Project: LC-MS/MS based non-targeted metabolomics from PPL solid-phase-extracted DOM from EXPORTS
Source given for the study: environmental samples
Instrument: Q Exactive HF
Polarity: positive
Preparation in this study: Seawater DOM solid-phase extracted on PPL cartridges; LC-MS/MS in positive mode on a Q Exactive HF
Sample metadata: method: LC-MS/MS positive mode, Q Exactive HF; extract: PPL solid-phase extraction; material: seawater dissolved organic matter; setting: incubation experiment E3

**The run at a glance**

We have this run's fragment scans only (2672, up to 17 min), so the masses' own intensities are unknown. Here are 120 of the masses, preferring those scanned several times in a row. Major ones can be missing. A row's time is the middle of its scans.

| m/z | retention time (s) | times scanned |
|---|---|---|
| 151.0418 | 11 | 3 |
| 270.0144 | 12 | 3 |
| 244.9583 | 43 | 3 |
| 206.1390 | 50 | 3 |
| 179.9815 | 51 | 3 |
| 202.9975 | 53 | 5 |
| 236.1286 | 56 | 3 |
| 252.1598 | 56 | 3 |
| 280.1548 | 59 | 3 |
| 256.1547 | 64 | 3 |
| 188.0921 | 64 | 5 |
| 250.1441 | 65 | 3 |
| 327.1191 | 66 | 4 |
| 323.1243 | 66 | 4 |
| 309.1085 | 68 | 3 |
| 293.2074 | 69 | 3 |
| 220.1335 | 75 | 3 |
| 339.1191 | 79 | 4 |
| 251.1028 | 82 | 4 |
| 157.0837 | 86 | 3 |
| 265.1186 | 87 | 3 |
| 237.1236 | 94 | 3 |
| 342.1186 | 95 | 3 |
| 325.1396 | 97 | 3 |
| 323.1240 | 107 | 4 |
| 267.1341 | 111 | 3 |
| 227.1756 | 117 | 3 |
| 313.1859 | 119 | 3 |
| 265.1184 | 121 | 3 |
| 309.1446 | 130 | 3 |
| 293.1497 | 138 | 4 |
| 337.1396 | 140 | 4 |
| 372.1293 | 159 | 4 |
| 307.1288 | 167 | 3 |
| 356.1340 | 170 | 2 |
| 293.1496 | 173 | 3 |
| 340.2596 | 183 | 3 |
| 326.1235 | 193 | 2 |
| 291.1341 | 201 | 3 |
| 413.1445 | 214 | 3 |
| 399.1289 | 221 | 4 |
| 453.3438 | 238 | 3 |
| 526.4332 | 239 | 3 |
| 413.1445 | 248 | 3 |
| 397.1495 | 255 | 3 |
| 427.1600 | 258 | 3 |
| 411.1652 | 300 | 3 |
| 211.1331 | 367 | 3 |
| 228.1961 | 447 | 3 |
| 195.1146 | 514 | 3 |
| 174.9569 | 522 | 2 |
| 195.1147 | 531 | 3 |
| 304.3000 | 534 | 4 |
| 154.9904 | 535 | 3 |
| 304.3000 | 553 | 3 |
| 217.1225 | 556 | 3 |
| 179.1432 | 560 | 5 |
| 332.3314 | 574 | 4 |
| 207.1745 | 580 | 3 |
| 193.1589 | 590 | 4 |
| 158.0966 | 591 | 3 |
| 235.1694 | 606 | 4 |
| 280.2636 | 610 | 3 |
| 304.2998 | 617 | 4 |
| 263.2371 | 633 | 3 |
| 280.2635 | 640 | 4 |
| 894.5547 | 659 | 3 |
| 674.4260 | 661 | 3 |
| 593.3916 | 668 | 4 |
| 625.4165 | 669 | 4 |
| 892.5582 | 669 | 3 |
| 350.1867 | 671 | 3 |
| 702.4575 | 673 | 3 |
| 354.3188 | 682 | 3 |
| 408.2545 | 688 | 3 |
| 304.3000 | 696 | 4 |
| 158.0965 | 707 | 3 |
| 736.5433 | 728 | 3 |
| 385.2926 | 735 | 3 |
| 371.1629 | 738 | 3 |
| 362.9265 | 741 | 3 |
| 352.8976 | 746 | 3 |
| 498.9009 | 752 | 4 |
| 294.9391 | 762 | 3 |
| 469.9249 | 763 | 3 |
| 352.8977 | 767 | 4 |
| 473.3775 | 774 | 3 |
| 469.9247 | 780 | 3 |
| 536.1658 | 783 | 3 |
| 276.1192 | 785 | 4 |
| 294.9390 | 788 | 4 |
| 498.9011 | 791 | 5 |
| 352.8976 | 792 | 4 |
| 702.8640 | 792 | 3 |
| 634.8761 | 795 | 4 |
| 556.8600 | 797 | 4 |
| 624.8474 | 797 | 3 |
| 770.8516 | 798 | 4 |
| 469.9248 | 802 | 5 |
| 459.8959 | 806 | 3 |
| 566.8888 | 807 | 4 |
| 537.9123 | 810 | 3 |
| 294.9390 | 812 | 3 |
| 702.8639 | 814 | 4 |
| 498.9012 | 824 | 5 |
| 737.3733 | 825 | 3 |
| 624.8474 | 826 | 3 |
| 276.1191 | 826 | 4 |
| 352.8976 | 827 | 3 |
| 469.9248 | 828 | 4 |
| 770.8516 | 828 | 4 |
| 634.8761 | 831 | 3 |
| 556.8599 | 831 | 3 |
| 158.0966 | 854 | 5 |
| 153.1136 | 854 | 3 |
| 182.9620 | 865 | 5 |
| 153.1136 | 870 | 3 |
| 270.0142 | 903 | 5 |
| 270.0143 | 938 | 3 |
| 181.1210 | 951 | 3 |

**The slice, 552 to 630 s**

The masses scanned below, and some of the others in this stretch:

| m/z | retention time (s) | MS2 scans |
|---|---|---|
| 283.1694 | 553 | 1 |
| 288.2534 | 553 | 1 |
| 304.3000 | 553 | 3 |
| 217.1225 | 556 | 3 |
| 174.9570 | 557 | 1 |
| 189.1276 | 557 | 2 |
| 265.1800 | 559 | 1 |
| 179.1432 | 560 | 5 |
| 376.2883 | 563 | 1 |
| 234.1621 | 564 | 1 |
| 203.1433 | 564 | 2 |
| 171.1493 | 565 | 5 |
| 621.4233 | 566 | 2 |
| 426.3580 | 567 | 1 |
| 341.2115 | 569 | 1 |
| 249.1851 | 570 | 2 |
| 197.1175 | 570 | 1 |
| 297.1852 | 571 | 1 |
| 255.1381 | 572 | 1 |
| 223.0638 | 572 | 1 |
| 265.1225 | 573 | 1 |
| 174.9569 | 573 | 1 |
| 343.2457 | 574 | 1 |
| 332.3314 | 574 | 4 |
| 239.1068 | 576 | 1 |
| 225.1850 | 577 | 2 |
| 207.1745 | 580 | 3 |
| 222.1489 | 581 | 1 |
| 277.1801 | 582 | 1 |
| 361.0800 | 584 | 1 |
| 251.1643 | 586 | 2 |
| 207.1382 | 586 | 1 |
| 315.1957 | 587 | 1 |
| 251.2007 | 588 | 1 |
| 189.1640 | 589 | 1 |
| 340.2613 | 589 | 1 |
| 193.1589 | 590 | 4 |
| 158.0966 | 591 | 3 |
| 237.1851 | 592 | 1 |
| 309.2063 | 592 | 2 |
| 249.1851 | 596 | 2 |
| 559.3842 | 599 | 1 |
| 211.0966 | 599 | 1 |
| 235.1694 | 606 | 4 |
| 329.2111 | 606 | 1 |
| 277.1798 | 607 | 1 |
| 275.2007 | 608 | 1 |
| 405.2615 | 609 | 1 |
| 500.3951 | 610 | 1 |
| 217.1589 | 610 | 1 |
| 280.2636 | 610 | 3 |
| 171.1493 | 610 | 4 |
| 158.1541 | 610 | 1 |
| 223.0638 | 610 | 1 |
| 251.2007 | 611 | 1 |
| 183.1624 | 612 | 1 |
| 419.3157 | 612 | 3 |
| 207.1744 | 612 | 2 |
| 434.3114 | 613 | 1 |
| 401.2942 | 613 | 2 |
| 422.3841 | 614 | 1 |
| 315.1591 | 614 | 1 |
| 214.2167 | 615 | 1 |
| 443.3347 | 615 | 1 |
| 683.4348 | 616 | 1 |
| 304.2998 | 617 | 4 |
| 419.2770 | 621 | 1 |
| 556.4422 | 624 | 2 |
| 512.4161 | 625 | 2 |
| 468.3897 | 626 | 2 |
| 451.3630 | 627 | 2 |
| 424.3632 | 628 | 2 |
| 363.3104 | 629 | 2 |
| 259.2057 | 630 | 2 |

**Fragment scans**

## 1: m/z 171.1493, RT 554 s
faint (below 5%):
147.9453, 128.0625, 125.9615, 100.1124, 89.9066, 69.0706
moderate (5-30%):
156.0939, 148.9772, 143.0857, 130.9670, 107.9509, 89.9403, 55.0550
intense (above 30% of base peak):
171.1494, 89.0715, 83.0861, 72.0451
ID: [M+H]+ of C9H18N2O; best candidate, uncertain: 3-Cyclohexyl-1,1-dimethylurea, CN(C)C(=O)NC1CCCCC1.
Possible structures for C9H18N2O [M+H]+ (probability): 3-Cyclohexyl-1,1-dimethylurea, CN(C)C(=O)NC1CCCCC1 (55%); none of these (45%)
Peaks: 55.0550 C4H7+; 72.0451 C3H6NO+ loss of C6H13N; 83.0861 C6H11+ loss of C3H8N2O; 89.0715 C3H9N2O+ loss of C6H10; 171.1494 C9H19N2O+ precursor

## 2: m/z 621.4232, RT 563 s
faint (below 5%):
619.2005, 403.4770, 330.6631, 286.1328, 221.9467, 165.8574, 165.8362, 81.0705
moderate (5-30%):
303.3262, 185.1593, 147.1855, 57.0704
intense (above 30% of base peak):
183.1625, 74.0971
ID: Small ions: 74.0971 C4H12N+, 57.0704 C4H9+. No formula scored well. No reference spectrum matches.

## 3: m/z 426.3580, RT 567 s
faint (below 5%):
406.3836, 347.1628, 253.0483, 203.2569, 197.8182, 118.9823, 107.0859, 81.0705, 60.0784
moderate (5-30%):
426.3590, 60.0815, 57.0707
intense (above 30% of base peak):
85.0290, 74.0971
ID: Ion formula C25H48NO4+; adduct and structure open.
Peaks: 57.0707 C4H9+; 60.0815 C3H10N+; 74.0971 C4H12N+; 85.0290 C4H5O2+; 426.3590 C25H48NO4+ precursor

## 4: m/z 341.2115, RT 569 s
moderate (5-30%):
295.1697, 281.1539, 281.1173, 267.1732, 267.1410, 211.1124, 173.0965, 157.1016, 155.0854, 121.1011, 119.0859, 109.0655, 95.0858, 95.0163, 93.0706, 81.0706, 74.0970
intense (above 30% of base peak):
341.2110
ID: Ion formula C22H29O3+; adduct and structure open.
Peaks: 81.0706 C6H9+; 93.0706 C7H9+; 95.0858 C7H11+; 109.0655 C7H9O+; 119.0859 C9H11+; 121.1011 C9H13+; 155.0854 C12H11+; 157.1016 C12H13+; 173.0965 C12H13O+; 211.1124 C15H15O+; 281.1539 C19H21O2+ loss of C3H8O; 295.1697 C20H23O2+ loss of C2H6O; 341.2110 C22H29O3+ precursor

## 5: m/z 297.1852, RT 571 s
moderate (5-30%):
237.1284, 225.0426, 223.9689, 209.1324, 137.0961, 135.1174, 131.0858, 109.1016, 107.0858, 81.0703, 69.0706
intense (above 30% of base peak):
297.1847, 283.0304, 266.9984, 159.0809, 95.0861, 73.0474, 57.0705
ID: Best ion formula, uncertain: C20H25O2+.
Peaks: 57.0705 C4H9+; 69.0706 C5H9+; 81.0703 C6H9+; 95.0861 C7H11+; 107.0858 C8H11+; 109.1016 C8H13+; 131.0858 C10H11+; 135.1174 C10H15+; 137.0961 C9H13O+; 159.0809 C11H11O+; 209.1324 C16H17+ loss of C4H8O2; 237.1284 C17H17O+ loss of C3H8O; 297.1847 C20H25O2+ precursor

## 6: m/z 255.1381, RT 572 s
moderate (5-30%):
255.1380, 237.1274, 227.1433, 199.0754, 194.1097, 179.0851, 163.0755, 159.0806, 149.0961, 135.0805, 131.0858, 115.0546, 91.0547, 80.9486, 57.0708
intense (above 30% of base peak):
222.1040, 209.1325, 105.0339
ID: Ion formula C17H19O2+; adduct and structure open.
Peaks: 57.0708 C4H9+; 91.0547 C7H7+; 105.0339 C7H5O+; 115.0546 C9H7+; 131.0858 C10H11+; 135.0805 C9H11O+; 149.0961 C10H13O+; 159.0806 C11H11O+ loss of C6H8O; 163.0755 C10H11O2+ loss of C7H8; 194.1097 C15H14+•; 199.0754 C13H11O2+ loss of C4H8; 209.1325 C16H17+ loss of CH2O2; 222.1040 C16H14O+•; 227.1433 C16H19O+ loss of CO; 237.1274 C17H17O+ loss of H2O; 255.1380 C17H19O2+ precursor

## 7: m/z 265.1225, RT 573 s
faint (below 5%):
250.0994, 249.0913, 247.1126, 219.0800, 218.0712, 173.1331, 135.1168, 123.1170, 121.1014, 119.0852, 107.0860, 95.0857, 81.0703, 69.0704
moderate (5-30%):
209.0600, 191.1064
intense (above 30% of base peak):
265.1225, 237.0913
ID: Ion formula C18H17O2+; adduct and structure open.
Peaks: 69.0704 C5H9+; 81.0703 C6H9+; 95.0857 C7H11+; 107.0860 C8H11+; 119.0852 C9H11+; 209.0600 C14H9O2+ loss of C4H8; 237.0913 C16H13O2+ loss of C2H4; 247.1126 C18H15O+ loss of H2O; 249.0913 C17H13O2+ loss of CH4; 250.0994 C17H14O2+•; 265.1225 C18H17O2+ precursor

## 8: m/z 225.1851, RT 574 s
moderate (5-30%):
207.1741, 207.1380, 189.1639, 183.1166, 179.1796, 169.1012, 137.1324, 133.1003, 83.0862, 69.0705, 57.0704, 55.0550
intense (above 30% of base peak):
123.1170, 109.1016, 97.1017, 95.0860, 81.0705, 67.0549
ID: Ion formula C14H25O2+; adduct and structure open.
Peaks: 55.0550 C4H7+; 57.0704 C4H9+; 67.0549 C5H7+; 69.0705 C5H9+; 81.0705 C6H9+; 83.0862 C6H11+; 95.0860 C7H11+; 97.1017 C7H13+; 109.1016 C8H13+; 123.1170 C9H15+; 137.1324 C10H17+ loss of C4H8O2; 179.1796 C13H23+ loss of CH2O2; 189.1639 C14H21+ loss of 2 H2O; 207.1741 C14H23O+ loss of H2O

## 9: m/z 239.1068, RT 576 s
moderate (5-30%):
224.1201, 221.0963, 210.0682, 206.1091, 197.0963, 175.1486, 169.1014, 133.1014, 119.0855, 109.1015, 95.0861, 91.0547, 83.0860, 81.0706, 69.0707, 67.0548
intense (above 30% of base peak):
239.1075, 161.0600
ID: Ion formula C16H15O2+; adduct and structure open.
Peaks: 67.0548 C5H7+; 69.0707 C5H9+; 81.0706 C6H9+; 91.0547 C7H7+; 119.0855 C9H11+; 161.0600 C10H9O2+ loss of C6H6; 169.1014 C13H13+ loss of C3H2O2; 197.0963 C14H13O+ loss of C2H2O; 210.0682 C14H10O2+•; 221.0963 C16H13O+ loss of H2O; 239.1075 C16H15O2+ precursor

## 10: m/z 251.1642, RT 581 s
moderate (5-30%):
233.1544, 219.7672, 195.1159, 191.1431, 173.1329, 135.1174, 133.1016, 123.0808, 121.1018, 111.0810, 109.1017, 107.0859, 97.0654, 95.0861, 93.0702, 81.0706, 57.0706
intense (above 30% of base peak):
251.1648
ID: Ion formula C15H23O3+; adduct and structure open.
Peaks: 57.0706 C4H9+; 81.0706 C6H9+; 93.0702 C7H9+; 95.0861 C7H11+; 97.0654 C6H9O+; 107.0859 C8H11+; 109.1017 C8H13+; 111.0810 C7H11O+; 121.1018 C9H13+; 123.0808 C8H11O+; 133.1016 C10H13+; 135.1174 C10H15+; 173.1329 C13H17+ loss of C2H6O3; 191.1431 C13H19O+ loss of C2H4O2; 233.1544 C15H21O2+ loss of H2O; 251.1648 C15H23O3+ precursor

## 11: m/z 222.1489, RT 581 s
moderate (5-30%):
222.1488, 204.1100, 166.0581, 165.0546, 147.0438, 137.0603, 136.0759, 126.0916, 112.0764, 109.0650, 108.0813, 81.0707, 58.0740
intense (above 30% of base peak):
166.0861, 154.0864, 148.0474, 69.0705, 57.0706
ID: Ion formula C13H20NO2+; adduct and structure open.
Peaks: 57.0706 C4H9+; 69.0705 C5H9+; 81.0707 C6H9+; 108.0813 C7H10N+; 109.0650 C7H9O+; 112.0764 C6H10NO+; 126.0916 C7H12NO+ loss of C6H8O; 136.0759 C8H10NO+ loss of C5H10O; 137.0603 C8H9O2+ loss of C5H11N; 154.0864 C8H12NO2+ loss of C5H8; 166.0861 C9H12NO2+ loss of C4H8; 222.1488 C13H20NO2+ precursor

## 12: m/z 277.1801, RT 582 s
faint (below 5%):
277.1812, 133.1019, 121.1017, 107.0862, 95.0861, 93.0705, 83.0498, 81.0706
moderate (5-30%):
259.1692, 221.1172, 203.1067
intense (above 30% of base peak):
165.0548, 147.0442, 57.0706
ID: Ion formula C17H25O3+; adduct and structure open. Likely class: Cinnamic acids and derivatives.
Peaks: 57.0706 C4H9+; 147.0442 C9H7O2+; 165.0548 C9H9O3+; 203.1067 C13H15O2+ loss of C4H10O; 221.1172 C13H17O3+ loss of C4H8; 259.1692 C17H23O2+ loss of H2O; 277.1812 C17H25O3+ precursor

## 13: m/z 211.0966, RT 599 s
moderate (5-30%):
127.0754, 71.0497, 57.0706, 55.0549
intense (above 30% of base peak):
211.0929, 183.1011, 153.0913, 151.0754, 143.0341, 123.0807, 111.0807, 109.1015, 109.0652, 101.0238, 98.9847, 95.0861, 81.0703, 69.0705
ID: Precursor loses CO to 183.1011, C2H4O2 to 151.0754, C5H8 to 143.0341. Candidate ion formulas, none certain: C11H15O4+, score 0.76. Under C11H15O4+: fragments: 153.0913 C9H13O2+, 151.0754 C9H11O2+, 143.0341 C6H7O4+, 127.0754 C7H11O2+, 123.0807 C8H11O+, 111.0807 C7H11O+, 109.1015 C8H13+, 109.0652 C7H9O+, 101.0238 C4H5O3+, 95.0861 C7H11+, 81.0703 C6H9+, 71.0497 C4H7O+, 69.0705 C5H9+, 57.0706 C4H9+, 55.0549 C4H7+. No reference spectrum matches. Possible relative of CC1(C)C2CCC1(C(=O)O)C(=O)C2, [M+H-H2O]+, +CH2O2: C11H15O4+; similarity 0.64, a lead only.

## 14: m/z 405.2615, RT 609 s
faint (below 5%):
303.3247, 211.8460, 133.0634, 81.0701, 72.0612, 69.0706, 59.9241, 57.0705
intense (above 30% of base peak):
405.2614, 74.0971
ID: Ion formula C22H38NaO5+; adduct and structure open. Another ion of the same compound would help confirm this.

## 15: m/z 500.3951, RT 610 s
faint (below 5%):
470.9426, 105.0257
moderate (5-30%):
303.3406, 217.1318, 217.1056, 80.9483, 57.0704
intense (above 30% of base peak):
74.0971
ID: Candidate ion formulas, none certain: C28H54NO6+, score 0.59. Under C28H54NO6+: fragments: 74.0971 C4H12N+, 57.0704 C4H9+. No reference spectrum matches.

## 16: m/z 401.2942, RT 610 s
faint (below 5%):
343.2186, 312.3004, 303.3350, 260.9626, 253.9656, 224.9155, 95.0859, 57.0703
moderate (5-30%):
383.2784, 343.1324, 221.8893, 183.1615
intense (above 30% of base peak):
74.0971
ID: Small ions: 74.0971 C4H12N+. Candidate ion formulas, none certain: C28H37N2+, score 0.08. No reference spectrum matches.

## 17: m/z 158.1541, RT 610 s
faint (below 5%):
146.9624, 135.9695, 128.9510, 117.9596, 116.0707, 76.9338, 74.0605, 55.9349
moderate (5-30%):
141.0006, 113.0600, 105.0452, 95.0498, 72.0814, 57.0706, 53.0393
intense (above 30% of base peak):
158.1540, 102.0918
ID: Likely formula C9H19NO ([M+H]+, ion C9H20NO+).
Possible structures for C9H19NO [M+H]+ (probability): N,N-dibutylformamide, CCCCN(C=O)CCCC (13%); none of these (87%)
Peaks: 53.0393 C4H5+; 57.0706 C4H9+; 72.0814 C4H10N+ loss of C5H10O; 74.0605 C3H8NO+ loss of C6H12; 102.0918 C5H12NO+ loss of C4H8; 158.1540 C9H20NO+ precursor

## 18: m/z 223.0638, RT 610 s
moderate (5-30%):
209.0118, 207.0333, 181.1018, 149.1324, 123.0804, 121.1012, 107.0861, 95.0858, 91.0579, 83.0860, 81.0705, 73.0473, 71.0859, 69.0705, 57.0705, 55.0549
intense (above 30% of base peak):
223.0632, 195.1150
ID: Small ions: 107.0861 C8H11+, 95.0858 C7H11+, 83.0860 C6H11+, 81.0705 C6H9+, 71.0859 C5H11+, 69.0705 C5H9+, 57.0705 C4H9+, 55.0549 C4H7+. No formula scored well. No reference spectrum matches.

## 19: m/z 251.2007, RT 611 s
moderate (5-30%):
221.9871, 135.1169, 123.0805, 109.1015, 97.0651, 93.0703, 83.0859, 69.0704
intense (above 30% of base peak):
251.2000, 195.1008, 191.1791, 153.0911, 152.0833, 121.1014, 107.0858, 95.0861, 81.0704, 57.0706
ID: Likely formula C16H26O2 ([M+H]+, ion C16H27O2+).
Peaks: 57.0706 C4H9+; 69.0704 C5H9+; 81.0704 C6H9+; 83.0859 C6H11+; 93.0703 C7H9+; 95.0861 C7H11+; 97.0651 C6H9O+; 107.0858 C8H11+; 109.1015 C8H13+; 121.1014 C9H13+; 123.0805 C8H11O+; 135.1169 C10H15+; 152.0833 C9H12O2+•; 153.0911 C9H13O2+ loss of C7H14; 251.2000 C16H27O2+ precursor

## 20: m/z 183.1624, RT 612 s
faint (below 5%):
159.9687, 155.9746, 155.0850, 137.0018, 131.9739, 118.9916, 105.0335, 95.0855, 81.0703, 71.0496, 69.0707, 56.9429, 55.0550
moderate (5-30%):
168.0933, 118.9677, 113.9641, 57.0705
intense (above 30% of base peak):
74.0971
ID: Small ions: 74.0971 C4H12N+. No formula scored well. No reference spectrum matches.

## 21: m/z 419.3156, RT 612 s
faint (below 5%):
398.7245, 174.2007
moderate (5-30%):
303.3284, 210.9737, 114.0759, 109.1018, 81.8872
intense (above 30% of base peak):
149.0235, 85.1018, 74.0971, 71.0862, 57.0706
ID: Likely formula C26H42O4 ([M+H]+, ion C26H43O4+).
Peaks: 57.0706 C4H9+; 71.0862 C5H11+; 85.1018 C6H13+; 109.1018 C8H13+; 149.0235 C8H5O3+

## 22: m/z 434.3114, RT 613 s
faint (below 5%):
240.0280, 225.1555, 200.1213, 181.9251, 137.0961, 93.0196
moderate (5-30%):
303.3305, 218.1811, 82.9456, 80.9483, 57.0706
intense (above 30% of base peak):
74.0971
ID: Best ion formula, uncertain: C22H44NO7+. This scan alone may not settle the call.
Peaks: 57.0706 C4H9+; 74.0971 C4H12N+; 137.0961 C9H13O+

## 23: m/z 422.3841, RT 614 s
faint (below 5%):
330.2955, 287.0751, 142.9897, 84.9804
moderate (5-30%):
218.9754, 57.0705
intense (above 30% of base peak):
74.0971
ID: Small ions: 74.0971 C4H12N+, 57.0705 C4H9+. No formula scored well. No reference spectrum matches.

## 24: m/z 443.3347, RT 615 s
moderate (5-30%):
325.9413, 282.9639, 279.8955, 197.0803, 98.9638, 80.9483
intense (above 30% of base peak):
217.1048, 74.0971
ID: Small ions: 74.0971 C4H12N+. No formula scored well. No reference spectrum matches.

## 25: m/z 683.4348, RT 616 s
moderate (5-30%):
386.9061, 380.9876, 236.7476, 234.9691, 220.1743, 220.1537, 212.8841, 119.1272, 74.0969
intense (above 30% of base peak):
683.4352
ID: Best ion formula, uncertain: C35H64NaO11+. Another ion of the same compound would help confirm this.

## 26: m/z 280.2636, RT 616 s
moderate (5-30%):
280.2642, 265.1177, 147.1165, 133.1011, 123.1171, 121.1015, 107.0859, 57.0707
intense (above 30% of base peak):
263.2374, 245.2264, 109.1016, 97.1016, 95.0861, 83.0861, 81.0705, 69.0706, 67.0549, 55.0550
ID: A weak lead: FA 18:2 amide, C18H33NO, [M+H]+.
Peaks: 55.0550 C4H7+; 57.0707 C4H9+; 67.0549 C5H7+; 69.0706 C5H9+; 81.0705 C6H9+; 83.0861 C6H11+; 95.0861 C7H11+; 97.1016 C7H13+; 107.0859 C8H11+; 109.1016 C8H13+; 121.1015 C9H13+; 123.1171 C9H15+; 133.1011 C10H13+; 147.1165 C11H15+; 245.2264 C18H29+ loss of H2O + NH3; 263.2374 C18H31O+ loss of NH3; 280.2642 C18H34NO+ precursor

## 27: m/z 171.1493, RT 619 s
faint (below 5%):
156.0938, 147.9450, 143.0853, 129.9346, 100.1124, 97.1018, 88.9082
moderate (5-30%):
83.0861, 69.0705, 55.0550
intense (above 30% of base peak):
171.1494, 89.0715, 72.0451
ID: Likely formula C9H18N2O ([M+H]+, ion C9H19N2O+).
Possible structures for C9H18N2O [M+H]+ (probability): 3-Cyclohexyl-1,1-dimethylurea, CN(C)C(=O)NC1CCCCC1 (14%); none of these (86%)
Peaks: 55.0550 C4H7+; 69.0705 C5H9+; 72.0451 C3H6NO+ loss of C6H13N; 83.0861 C6H11+ loss of C3H8N2O; 89.0715 C3H9N2O+ loss of C6H10; 171.1494 C9H19N2O+ precursor

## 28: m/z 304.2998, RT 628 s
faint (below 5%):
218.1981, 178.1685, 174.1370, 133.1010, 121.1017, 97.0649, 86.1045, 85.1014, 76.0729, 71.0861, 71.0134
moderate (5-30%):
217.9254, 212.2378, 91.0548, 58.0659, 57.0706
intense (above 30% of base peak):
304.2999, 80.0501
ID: [M]+ of C21H38N; a weak lead is Benzododecinium, CCCCCCCCCCCC[N+](C)(C)Cc1ccccc1 or something close to it.
Peaks: 57.0706 C4H9+; 58.0659 C3H8N+; 71.0861 C5H11+; 80.0501 C5H6N+; 85.1014 C6H13+; 91.0548 C7H7+; 212.2378 C14H30N+ loss of C7H8; 304.2999 C21H38N+ precursor

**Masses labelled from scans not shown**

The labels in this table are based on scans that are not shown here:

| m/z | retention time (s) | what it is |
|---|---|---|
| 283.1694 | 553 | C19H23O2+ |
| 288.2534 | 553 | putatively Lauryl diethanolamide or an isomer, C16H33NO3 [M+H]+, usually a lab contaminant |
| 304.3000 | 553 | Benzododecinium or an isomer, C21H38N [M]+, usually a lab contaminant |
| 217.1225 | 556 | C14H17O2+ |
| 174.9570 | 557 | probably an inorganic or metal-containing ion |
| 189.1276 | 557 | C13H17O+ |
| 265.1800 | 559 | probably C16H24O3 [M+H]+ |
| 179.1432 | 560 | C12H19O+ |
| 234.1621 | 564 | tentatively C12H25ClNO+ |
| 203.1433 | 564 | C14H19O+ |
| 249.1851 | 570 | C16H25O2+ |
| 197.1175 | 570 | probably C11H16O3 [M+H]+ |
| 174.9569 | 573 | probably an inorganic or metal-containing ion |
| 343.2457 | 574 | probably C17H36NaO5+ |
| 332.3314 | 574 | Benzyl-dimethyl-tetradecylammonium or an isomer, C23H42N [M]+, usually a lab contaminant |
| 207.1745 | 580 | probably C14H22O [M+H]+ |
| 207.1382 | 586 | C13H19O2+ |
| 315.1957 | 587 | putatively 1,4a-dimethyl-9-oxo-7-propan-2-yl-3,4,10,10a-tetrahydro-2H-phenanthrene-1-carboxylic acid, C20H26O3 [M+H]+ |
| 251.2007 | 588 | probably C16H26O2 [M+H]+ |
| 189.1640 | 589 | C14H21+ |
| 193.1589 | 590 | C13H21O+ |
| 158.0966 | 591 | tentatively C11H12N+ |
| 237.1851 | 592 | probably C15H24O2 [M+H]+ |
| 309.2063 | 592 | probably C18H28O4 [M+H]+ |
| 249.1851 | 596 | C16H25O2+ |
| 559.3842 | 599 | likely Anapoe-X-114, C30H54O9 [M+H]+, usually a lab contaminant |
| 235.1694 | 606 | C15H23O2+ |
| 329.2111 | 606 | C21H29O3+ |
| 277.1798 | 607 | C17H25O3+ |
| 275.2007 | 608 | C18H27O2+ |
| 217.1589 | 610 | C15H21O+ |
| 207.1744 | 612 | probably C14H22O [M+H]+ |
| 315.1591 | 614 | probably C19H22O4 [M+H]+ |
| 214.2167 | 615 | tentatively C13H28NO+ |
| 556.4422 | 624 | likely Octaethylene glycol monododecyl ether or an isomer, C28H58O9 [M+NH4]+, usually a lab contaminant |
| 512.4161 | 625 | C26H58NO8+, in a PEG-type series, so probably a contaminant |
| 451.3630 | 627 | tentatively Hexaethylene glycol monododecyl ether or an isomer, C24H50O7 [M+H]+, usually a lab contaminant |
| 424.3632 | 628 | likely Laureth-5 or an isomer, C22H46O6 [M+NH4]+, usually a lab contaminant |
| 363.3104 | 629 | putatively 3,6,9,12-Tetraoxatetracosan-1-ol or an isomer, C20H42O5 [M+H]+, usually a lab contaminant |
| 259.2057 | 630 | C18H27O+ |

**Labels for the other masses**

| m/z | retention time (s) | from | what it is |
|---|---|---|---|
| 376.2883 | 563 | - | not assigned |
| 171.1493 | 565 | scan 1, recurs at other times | tentatively 3-Cyclohexyl-1,1-dimethylurea, C9H18N2O [M+H]+ (perhaps background, or a peak's tail) |
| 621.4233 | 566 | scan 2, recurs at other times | not assigned (perhaps background, or a peak's tail) |
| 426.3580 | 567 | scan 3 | C25H48NO4+ |
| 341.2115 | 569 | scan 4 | C22H29O3+ |
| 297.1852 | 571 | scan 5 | tentatively C20H25O2+ |
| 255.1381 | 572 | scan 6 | C17H19O2+ |
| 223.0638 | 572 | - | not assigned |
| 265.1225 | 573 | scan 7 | C18H17O2+ |
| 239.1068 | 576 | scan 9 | C16H15O2+ |
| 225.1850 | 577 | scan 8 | C14H25O2+ |
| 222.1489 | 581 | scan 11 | C13H20NO2+ |
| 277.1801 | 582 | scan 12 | C17H25O3+ |
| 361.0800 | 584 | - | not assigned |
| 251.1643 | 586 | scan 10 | C15H23O3+ |
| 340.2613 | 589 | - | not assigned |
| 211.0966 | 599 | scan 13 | not assigned |
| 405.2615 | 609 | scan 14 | probably C22H38NaO5+ |
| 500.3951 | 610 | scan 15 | not assigned |
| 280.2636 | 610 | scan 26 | tentatively FA 18:2 amide, C18H33NO [M+H]+ |
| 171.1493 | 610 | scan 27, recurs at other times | probably C9H18N2O [M+H]+ (perhaps background, or a peak's tail) |
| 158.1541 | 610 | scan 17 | probably C9H19NO [M+H]+ |
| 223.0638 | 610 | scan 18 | not assigned |
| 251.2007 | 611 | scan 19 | probably C16H26O2 [M+H]+ |
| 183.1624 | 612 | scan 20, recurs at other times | not assigned (perhaps background, or a peak's tail) |
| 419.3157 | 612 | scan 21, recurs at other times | probably C26H42O4 [M+H]+ (perhaps background, or a peak's tail) |
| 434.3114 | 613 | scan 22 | tentatively C22H44NO7+ |
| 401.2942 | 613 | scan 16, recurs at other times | not assigned (perhaps background, or a peak's tail) |
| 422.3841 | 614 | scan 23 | not assigned |
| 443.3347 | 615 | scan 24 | not assigned |
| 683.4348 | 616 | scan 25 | tentatively C35H64NaO11+ |
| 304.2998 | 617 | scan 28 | tentatively Benzododecinium or an isomer, C21H38N [M]+, usually a lab contaminant |
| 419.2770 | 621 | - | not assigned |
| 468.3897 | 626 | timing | probably [M+NH4]+ of the molecule that gives 451.3630 (tentatively Hexaethylene glycol monododecyl ether or an isomer), usually a lab contaminant |

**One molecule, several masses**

- At 627 s, 2 masses probably come from one molecule, tentatively Hexaethylene glycol monododecyl ether or an isomer (C24H50O7), usually a lab contaminant: 451.3630 [M+H]+ and 468.3897 [M+NH4]+.